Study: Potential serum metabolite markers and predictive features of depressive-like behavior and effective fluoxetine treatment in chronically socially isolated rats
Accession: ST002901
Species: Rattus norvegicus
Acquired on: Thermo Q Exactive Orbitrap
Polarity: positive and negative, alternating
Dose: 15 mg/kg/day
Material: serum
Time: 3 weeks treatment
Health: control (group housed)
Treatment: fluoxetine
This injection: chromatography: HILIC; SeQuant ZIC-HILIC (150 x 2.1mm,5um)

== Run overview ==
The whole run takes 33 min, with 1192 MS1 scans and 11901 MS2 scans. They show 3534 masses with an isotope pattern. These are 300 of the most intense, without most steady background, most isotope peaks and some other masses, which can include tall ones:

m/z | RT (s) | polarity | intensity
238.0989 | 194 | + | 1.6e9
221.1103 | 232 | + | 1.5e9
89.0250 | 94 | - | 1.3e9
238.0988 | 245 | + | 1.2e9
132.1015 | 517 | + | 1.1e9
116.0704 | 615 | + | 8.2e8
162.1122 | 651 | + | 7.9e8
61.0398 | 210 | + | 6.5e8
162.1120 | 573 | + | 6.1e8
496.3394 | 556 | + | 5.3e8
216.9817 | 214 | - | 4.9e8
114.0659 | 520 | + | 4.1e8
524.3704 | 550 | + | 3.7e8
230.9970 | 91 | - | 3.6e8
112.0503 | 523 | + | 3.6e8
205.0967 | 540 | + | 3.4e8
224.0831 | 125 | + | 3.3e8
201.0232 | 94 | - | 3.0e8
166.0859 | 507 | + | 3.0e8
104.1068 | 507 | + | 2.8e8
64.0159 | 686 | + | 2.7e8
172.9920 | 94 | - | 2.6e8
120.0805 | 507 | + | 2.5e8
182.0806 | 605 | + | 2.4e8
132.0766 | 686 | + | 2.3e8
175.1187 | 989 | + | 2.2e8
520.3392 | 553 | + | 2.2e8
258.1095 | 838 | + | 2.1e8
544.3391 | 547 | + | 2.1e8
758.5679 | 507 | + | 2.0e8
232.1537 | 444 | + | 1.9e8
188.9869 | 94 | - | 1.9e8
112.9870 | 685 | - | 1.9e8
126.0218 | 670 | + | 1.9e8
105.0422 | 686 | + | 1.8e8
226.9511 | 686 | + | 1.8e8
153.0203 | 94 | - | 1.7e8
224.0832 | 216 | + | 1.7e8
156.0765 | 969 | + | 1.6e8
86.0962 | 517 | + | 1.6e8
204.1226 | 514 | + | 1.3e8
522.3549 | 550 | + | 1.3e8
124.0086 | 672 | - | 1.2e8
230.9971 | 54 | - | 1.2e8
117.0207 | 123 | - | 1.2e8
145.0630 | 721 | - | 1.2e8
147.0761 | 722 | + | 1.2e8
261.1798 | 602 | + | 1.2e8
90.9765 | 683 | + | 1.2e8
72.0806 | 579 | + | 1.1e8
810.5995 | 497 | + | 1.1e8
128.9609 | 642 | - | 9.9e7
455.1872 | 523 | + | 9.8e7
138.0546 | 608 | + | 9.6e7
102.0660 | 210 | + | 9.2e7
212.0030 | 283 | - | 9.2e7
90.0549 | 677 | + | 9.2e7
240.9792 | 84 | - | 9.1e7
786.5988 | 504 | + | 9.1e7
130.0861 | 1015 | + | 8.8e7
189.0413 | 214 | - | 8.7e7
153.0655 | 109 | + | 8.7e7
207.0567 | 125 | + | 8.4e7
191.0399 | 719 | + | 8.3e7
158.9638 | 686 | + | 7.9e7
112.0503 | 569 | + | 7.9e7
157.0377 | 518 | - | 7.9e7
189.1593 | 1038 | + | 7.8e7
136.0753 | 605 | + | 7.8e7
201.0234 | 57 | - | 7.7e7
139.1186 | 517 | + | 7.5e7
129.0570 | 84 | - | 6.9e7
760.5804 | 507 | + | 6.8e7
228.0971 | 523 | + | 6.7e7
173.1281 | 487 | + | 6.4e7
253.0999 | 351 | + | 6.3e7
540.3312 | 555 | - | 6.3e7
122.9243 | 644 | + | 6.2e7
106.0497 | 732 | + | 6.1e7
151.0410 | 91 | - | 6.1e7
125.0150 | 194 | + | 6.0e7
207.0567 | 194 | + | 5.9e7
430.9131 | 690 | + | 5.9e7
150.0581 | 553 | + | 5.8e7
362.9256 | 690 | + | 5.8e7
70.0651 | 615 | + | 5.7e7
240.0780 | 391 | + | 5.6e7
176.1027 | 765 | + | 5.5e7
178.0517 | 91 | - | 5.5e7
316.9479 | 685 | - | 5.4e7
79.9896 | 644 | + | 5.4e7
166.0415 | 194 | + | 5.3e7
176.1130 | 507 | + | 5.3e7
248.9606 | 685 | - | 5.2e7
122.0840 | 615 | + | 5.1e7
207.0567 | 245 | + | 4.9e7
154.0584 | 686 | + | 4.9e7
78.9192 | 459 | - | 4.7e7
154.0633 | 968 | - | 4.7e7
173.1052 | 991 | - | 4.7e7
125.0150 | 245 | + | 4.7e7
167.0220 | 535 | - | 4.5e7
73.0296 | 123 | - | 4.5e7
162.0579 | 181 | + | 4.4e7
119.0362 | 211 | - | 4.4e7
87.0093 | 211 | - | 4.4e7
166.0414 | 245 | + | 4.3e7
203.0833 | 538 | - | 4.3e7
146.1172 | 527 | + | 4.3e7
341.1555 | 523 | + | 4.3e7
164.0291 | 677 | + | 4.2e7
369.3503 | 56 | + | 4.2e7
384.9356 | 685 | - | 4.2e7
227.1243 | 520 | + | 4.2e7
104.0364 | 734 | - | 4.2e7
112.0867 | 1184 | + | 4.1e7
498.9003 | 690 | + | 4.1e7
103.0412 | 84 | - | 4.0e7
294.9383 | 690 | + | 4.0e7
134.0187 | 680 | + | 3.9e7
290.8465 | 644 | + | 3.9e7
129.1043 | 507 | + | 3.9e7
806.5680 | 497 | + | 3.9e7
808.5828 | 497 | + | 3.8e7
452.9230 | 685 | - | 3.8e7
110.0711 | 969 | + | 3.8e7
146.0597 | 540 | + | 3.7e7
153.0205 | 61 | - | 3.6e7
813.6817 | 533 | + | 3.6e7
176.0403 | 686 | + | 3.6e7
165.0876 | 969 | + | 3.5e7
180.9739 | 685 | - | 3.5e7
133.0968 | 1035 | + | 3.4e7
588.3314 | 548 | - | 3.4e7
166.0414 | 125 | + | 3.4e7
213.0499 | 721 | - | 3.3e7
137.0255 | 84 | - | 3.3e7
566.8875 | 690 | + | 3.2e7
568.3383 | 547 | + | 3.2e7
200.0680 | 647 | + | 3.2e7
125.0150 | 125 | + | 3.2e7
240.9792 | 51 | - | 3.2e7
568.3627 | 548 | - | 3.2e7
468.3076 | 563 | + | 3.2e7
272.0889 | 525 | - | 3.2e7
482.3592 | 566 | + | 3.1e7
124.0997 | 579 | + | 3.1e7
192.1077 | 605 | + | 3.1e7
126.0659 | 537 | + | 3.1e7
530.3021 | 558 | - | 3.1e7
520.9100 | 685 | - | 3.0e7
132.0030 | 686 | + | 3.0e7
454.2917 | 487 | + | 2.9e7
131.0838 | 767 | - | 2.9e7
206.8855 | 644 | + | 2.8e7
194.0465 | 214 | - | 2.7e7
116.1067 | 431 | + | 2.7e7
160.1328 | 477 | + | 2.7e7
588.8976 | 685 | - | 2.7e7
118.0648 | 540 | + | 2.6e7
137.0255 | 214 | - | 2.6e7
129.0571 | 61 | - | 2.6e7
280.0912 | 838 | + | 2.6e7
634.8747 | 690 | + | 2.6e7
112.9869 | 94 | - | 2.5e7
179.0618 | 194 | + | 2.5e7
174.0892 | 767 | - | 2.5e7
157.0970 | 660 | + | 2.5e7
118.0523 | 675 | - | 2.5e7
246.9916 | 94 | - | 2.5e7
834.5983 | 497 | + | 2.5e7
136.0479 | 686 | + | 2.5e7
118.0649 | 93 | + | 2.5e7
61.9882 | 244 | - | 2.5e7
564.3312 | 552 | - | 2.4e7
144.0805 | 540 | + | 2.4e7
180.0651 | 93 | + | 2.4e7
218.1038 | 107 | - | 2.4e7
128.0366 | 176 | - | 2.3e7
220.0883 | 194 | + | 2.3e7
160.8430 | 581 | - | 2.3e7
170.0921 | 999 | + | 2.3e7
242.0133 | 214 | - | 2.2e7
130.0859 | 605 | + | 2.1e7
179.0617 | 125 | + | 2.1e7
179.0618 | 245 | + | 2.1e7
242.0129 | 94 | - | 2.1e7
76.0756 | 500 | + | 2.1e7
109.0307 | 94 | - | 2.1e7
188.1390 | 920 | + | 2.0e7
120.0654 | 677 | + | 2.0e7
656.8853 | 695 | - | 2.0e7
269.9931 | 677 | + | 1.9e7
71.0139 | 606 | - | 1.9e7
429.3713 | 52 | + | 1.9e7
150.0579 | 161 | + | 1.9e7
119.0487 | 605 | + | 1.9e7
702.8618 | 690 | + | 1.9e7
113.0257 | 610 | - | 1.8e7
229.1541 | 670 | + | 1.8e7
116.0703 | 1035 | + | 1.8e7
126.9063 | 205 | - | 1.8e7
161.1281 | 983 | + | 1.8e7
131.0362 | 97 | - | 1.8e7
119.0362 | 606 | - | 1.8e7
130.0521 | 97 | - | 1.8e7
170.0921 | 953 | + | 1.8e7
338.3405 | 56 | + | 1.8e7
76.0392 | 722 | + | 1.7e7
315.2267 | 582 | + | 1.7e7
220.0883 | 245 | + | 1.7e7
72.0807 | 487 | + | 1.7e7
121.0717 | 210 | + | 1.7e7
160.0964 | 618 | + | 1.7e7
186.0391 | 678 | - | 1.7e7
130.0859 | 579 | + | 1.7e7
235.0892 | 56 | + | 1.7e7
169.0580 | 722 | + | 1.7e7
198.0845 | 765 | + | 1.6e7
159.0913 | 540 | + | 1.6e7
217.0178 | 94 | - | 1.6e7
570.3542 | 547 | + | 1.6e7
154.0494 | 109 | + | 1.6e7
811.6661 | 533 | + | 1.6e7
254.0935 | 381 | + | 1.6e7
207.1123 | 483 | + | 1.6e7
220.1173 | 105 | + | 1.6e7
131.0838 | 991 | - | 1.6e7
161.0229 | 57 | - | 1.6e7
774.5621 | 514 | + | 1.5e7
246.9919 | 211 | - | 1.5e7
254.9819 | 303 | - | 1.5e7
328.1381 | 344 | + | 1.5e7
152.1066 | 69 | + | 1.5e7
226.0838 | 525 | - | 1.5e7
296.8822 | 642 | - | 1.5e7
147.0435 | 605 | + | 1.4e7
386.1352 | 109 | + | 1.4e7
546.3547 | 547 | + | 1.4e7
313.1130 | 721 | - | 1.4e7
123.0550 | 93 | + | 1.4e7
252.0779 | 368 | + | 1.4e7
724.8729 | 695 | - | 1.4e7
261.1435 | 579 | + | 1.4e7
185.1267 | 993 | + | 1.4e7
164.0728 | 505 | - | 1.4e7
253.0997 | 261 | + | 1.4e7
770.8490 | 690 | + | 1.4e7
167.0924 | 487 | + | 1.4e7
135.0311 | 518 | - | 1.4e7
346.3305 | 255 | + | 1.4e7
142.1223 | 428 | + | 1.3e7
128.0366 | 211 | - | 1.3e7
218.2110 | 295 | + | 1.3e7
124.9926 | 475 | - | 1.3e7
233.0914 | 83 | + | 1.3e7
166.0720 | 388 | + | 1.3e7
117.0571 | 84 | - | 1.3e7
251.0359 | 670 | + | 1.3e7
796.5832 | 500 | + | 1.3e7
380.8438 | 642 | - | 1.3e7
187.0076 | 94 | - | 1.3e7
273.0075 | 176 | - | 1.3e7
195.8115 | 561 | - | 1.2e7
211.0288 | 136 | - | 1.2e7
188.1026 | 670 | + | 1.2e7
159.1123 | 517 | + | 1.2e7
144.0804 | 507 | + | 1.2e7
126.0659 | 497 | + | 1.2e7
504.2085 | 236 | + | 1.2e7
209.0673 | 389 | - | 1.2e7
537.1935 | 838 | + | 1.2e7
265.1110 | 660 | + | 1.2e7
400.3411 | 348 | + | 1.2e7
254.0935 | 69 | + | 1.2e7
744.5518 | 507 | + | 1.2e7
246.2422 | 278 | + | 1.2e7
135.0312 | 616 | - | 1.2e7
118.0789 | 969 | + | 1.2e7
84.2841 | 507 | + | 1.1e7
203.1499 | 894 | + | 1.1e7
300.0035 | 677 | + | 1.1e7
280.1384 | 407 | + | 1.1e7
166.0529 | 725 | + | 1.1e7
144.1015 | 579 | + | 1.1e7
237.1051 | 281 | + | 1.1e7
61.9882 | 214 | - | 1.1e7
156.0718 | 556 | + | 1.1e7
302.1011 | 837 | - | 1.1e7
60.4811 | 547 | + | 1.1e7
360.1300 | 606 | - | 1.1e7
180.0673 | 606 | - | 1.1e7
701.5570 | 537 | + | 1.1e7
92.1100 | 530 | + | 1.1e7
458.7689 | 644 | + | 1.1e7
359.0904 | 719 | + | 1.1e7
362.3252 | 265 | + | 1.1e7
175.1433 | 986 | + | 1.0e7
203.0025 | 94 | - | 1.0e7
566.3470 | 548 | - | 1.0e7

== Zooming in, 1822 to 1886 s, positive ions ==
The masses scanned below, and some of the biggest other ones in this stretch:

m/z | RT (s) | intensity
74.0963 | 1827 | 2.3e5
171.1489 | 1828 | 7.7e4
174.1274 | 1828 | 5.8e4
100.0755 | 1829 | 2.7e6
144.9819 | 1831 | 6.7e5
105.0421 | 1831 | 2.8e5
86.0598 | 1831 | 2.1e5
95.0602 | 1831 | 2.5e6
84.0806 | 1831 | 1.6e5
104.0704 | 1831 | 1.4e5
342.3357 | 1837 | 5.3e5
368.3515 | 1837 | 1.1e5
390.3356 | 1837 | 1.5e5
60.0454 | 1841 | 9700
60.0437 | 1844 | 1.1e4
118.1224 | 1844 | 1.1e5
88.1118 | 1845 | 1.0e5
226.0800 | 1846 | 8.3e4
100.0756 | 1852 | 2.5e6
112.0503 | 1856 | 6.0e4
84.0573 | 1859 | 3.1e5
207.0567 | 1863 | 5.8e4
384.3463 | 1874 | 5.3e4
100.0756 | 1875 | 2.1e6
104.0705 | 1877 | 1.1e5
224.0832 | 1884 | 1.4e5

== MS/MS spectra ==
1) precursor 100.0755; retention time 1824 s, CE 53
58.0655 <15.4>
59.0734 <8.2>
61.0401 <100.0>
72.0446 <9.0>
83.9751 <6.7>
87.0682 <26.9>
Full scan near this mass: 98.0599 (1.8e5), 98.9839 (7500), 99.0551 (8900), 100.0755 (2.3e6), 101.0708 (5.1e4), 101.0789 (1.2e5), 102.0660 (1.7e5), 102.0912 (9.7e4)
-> Composition C5H10NO+; not identified further. Some main peaks are unassigned, so the spectrum may be mixed.

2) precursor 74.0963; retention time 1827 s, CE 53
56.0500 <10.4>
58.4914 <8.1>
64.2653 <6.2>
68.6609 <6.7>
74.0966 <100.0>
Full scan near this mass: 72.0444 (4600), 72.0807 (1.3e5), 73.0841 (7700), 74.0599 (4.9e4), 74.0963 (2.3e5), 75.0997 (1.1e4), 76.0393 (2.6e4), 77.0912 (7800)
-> Composition C4H12N+; not identified further. This scan alone may not settle the call.

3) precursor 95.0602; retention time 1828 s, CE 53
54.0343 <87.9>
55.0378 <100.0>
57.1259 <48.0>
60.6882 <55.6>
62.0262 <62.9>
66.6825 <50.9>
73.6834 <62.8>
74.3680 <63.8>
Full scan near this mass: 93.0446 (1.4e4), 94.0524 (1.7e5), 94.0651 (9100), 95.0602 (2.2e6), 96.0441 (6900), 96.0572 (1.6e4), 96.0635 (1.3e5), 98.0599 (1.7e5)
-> Ion formula probably C5H7N2+. Some main peaks are unassigned, so the spectrum may be mixed.

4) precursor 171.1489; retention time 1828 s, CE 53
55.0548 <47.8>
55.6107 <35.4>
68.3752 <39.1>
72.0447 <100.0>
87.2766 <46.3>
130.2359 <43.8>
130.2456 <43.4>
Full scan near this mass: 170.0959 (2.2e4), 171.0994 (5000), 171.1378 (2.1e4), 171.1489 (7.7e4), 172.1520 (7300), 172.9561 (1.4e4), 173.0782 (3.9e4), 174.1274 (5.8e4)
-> Composition C9H19N2O+; not identified further. This scan alone may not settle the call. Some main peaks are unassigned, so the spectrum may be mixed.

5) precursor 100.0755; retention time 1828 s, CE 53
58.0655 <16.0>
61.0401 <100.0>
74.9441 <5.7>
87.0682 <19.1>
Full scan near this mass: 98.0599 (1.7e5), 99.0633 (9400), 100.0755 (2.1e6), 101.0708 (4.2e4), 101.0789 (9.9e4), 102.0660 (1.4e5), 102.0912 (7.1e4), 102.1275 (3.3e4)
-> C5H10NO+; most likely C5H9NO as [M+H]+. No structure assigned. Some main peaks are unassigned, so the spectrum may be mixed.

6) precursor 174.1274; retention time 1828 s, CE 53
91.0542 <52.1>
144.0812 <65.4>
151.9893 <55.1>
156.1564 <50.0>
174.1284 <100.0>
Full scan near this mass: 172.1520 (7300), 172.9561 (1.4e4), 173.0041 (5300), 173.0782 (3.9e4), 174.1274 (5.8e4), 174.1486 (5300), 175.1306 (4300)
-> C12H16N+; most likely C12H15N as [M+H]+. No structure assigned.
Peak formulas, by exact mass:
- m/z 174.1284 precursor
- m/z 144.0812 C10H10N+ (C2H6 lost)
- m/z 91.0542 C7H7+ (C5H9N lost)
Possible structures for C12H15N [M+H]+ (probability):
- C#CCNC(C)Cc1ccccc1, p=0.34
- 2-ethenyl-4-methyl-1-[(1Z)-2-methylbuta-1,3-dienyl]pyrrole, C=CC(C)=Cn1cc(C)cc1C=C, p=0.04
- CC=C(C)C=C1C=CC=CC1=NC, p=0.04
- none of these, p=0.58

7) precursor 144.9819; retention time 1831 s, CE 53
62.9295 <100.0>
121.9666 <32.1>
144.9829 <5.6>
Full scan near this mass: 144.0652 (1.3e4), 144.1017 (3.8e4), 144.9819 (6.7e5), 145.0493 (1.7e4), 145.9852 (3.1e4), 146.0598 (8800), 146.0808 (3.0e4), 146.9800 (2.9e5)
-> Likely inorganic or metal-containing ion.

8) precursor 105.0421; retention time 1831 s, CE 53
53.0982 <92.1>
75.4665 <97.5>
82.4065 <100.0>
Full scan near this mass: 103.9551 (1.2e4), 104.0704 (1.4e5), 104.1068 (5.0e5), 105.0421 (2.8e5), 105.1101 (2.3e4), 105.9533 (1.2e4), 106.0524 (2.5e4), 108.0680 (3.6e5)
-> Composition C4H6N2Na+; not identified further. This ion alone may not settle the call. Some main peaks are unassigned, so the spectrum may be mixed.

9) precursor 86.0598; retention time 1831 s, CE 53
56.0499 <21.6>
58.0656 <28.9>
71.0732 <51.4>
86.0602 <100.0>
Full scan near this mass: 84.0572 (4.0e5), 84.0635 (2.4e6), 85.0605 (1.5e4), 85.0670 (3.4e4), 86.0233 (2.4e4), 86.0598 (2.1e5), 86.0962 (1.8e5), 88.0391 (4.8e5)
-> C4H8NO+; most likely C4H7NO as [M+H]+. No structure assigned.

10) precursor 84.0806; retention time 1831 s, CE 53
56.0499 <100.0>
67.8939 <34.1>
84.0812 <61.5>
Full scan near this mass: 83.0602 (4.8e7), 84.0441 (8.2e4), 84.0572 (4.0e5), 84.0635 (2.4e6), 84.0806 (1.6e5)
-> Composition C5H10N+; not identified further. This scan alone may not settle the call. The spectrum may be mixed.
Peak formulas, by exact mass:
- m/z 84.0812 precursor
- m/z 56.0499 C3H6N+ (C2H4 lost)
Possible structures for C5H11NO [M+H-H2O]+ (probability):
- N-Butylformamide, CCCCNC=O, p=0.16
- Diethylformamide, CCN(C=O)CC, p=0.03
- none of these, p=0.81

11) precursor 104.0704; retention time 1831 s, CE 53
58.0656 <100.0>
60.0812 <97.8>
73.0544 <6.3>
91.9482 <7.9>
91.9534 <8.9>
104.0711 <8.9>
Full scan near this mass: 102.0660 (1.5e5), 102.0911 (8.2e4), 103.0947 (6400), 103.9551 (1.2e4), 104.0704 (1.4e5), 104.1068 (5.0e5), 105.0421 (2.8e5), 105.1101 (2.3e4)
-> C4H10NO2+; most likely C4H9NO2 as [M+H]+. No structure assigned. Likely class: Carboxylic acids and derivatives. The spectrum may be mixed.
Peak formulas, by exact mass:
- m/z 104.0711 precursor
- m/z 60.0812 C3H10N+ (CO2 lost)
- m/z 58.0656 C3H8N+ (CH2O2 lost)
Possible structures for C4H9NO2 [M+H]+ (probability):
- 2-aminobutyric acid, CCC(N)C(=O)O, p=0.12
- Dimethylglycine, CN(C)CC(=O)O, p=0.07
- N-Ethylglycine, CCNCC(=O)O, p=0.05
- N-Methyl-alanine, CNC(C)C(=O)O, p=0.03
- none of these, p=0.73

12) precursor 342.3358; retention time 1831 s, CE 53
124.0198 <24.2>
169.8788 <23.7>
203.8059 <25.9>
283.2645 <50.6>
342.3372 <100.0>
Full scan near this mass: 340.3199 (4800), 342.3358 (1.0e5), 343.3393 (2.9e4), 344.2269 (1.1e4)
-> Ion formula probably C21H44NO2+.

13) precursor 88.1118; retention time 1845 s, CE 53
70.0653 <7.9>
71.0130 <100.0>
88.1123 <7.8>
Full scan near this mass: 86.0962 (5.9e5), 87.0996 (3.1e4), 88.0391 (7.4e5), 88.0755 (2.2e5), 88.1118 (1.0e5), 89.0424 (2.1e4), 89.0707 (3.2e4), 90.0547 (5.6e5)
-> Ion formula probably C5H14N+. Some main peaks are unassigned, so the spectrum may be mixed. The spectrum may be mixed.

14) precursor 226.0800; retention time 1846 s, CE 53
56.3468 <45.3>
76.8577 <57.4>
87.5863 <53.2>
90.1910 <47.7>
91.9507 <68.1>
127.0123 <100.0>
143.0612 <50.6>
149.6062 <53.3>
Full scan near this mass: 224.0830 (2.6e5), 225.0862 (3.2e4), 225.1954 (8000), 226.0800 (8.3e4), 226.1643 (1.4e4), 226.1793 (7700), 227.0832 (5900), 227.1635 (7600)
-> Ion formula probably C12H15ClNO+. The selected precursor is its M+2 isotope peak.

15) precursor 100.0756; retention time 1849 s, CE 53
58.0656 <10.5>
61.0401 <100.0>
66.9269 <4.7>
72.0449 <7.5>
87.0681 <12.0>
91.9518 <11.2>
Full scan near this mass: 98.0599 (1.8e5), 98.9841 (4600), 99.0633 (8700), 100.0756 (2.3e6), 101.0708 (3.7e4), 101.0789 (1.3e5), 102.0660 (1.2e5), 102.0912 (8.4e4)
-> Composition C5H10NO+; not identified further. Some main peaks are unassigned, so the spectrum may be mixed.

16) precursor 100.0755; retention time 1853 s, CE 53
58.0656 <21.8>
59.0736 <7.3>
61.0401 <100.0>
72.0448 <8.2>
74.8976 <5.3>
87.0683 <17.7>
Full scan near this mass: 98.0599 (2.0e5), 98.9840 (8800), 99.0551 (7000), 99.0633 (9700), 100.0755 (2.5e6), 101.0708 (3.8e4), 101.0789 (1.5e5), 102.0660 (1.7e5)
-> C5H10NO+; most likely C5H9NO as [M+H]+. No structure assigned. Some main peaks are unassigned, so the spectrum may be mixed.

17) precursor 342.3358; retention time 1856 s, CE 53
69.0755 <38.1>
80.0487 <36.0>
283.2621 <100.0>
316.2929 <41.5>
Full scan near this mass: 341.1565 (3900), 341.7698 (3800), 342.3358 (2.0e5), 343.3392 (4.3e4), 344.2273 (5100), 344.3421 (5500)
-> Ion formula probably C21H44NO2+.

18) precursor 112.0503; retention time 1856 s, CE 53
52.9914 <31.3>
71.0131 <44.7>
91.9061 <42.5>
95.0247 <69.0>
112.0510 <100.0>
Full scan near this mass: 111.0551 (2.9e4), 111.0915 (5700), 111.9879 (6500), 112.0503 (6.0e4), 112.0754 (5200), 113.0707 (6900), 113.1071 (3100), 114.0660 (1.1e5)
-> C4H6N3O+; most likely C4H5N3O as [M+H]+. No structure assigned.

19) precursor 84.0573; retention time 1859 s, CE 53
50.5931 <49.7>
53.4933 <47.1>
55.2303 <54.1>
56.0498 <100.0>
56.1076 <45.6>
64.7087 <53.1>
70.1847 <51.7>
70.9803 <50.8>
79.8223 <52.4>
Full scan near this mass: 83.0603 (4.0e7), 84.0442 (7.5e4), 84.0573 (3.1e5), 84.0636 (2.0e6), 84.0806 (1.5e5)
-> Ion formula probably C3H6N3+. The spectrum may be mixed.

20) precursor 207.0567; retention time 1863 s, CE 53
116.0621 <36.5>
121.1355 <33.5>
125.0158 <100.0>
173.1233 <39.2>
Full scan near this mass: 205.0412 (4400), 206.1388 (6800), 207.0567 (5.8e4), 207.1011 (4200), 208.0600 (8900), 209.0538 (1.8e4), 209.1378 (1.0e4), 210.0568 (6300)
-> Ion formula probably C12H12ClO+. This scan alone may not settle the call.
Peak formulas, by exact mass:
- m/z 125.0158 C7H6Cl+ (C5H6O lost)
- m/z 116.0621 C9H8+•
Possible structures for C12H11ClO [M+H]+ (probability):
- 2-[(3-chlorophenyl)methylidene]pent-4-enal, C=CCC(C=O)=Cc1cccc(Cl)c1, p=0.20
- 4-(2-chlorophenyl)cyclohex-3-en-1-one, O=C1CC=C(c2ccccc2Cl)CC1, p=0.03
- none of these, p=0.77

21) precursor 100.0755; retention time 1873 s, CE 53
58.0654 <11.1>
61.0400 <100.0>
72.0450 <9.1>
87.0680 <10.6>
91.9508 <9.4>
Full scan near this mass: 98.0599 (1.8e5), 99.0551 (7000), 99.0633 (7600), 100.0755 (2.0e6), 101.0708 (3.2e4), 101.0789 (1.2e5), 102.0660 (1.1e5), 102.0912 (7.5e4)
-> C5H10NO+; most likely C5H9NO as [M+H]+. No structure assigned. Some main peaks are unassigned, so the spectrum may be mixed.

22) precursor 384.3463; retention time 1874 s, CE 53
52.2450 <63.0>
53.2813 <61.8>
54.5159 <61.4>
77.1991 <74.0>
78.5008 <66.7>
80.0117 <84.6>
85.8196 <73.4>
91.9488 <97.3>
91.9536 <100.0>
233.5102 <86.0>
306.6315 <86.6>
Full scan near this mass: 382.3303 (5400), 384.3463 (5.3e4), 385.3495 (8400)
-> Ion formula probably C23H46NO3+. This ion alone may not settle the call. Some main peaks are unassigned, so the spectrum may be mixed.

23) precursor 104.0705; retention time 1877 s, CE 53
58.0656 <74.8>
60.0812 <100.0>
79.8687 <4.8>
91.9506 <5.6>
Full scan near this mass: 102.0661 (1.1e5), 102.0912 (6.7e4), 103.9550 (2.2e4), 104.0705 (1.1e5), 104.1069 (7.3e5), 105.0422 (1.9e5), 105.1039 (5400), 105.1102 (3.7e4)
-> C4H10NO2+; most likely C4H9NO2 as [M+H]+. No structure assigned. The spectrum may be mixed.
Peak formulas, by exact mass:
- m/z 60.0812 C3H10N+ (CO2 lost)
- m/z 58.0656 C3H8N+ (CH2O2 lost)
Possible structures for C4H9NO2 [M+H]+ (probability):
- N-Ethylglycine, CCNCC(=O)O, p=0.26
- Dimethylglycine, CN(C)CC(=O)O, p=0.09
- 2-aminobutyric acid, CCC(N)C(=O)O, p=0.05
- Methyl L-alaninate, COC(=O)C(C)N, p=0.03
- none of these, p=0.57

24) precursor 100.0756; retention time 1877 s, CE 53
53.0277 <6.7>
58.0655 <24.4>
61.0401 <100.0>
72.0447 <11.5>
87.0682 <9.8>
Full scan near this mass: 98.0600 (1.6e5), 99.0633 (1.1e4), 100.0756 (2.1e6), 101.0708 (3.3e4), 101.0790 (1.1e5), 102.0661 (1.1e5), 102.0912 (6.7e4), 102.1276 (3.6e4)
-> C5H10NO+; most likely C5H9NO as [M+H]+. No structure assigned. Some main peaks are unassigned, so the spectrum may be mixed.

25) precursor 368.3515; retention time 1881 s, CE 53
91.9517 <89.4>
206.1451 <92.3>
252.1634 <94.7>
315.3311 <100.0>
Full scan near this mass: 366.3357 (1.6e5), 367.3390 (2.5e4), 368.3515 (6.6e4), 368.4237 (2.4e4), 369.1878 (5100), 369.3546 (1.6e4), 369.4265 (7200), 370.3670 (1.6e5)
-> Ion formula probably C23H46NO2+. Some main peaks are unassigned, so the spectrum may be mixed.

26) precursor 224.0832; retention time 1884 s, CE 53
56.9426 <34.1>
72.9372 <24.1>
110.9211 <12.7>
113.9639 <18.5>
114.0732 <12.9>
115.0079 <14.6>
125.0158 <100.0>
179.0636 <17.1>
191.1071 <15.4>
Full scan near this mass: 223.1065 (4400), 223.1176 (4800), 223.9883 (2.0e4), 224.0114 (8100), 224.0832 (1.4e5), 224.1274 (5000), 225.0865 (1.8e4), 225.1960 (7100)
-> Composition C12H15ClNO+; not identified further. Some main peaks are unassigned, so the spectrum may be mixed.

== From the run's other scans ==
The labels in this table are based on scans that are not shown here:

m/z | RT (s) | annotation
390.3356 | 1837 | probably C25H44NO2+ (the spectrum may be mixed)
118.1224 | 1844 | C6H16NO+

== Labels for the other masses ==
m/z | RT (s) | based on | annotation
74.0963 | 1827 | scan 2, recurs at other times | probably C4H12N+ (perhaps background, or a peak's tail)
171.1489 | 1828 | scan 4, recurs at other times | probably C9H19N2O+ (the spectrum may be mixed) (perhaps background, or a peak's tail)
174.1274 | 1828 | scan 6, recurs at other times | probably C12H15N [M+H]+ (perhaps background, or a peak's tail)
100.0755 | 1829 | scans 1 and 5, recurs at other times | probably C5H9NO [M+H]+ (the spectrum may be mixed) (perhaps background, or a peak's tail)
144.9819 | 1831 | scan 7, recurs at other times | probably an inorganic or metal-containing ion (perhaps background, or a peak's tail)
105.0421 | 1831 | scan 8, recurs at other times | probably C4H6N2Na+ (the spectrum may be mixed) (perhaps background, or a peak's tail)
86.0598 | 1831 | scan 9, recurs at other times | probably C4H7NO [M+H]+ (perhaps background, or a peak's tail)
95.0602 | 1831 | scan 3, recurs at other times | tentatively C5H7N2+ (the spectrum may be mixed) (perhaps background, or a peak's tail)
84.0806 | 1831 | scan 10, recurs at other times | probably C5H10N+ (the spectrum may be mixed) (perhaps background, or a peak's tail)
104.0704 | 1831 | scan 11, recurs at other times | probably C4H9NO2 [M+H]+ (the spectrum may be mixed) (perhaps background, or a peak's tail)
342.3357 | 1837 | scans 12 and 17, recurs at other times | tentatively C21H44NO2+ (perhaps background, or a peak's tail)
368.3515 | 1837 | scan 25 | tentatively C23H46NO2+ (the spectrum may be mixed)
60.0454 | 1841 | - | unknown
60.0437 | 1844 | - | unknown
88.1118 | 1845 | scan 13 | tentatively C5H14N+ (the spectrum may be mixed)
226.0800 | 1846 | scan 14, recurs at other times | perhaps an isotope peak of C12H15ClNO+ (perhaps background, or a peak's tail)
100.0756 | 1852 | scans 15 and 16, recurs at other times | probably C5H9NO [M+H]+ (the spectrum may be mixed) (perhaps background, or a peak's tail)
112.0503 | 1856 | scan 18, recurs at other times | probably C4H5N3O [M+H]+ (perhaps background, or a peak's tail)
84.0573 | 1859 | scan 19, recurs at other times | tentatively C3H6N3+ (the spectrum may be mixed) (perhaps background, or a peak's tail)
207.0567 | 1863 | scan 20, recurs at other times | tentatively C12H12ClO+ (perhaps background, or a peak's tail)
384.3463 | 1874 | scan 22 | tentatively C23H46NO3+ (the spectrum may be mixed)
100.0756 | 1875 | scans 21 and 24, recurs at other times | probably C5H9NO [M+H]+ (the spectrum may be mixed) (perhaps background, or a peak's tail)
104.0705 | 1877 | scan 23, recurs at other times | probably C4H9NO2 [M+H]+ (the spectrum may be mixed) (perhaps background, or a peak's tail)
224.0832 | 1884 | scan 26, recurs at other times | probably C12H15ClNO+ (the spectrum may be mixed) (perhaps background, or a peak's tail)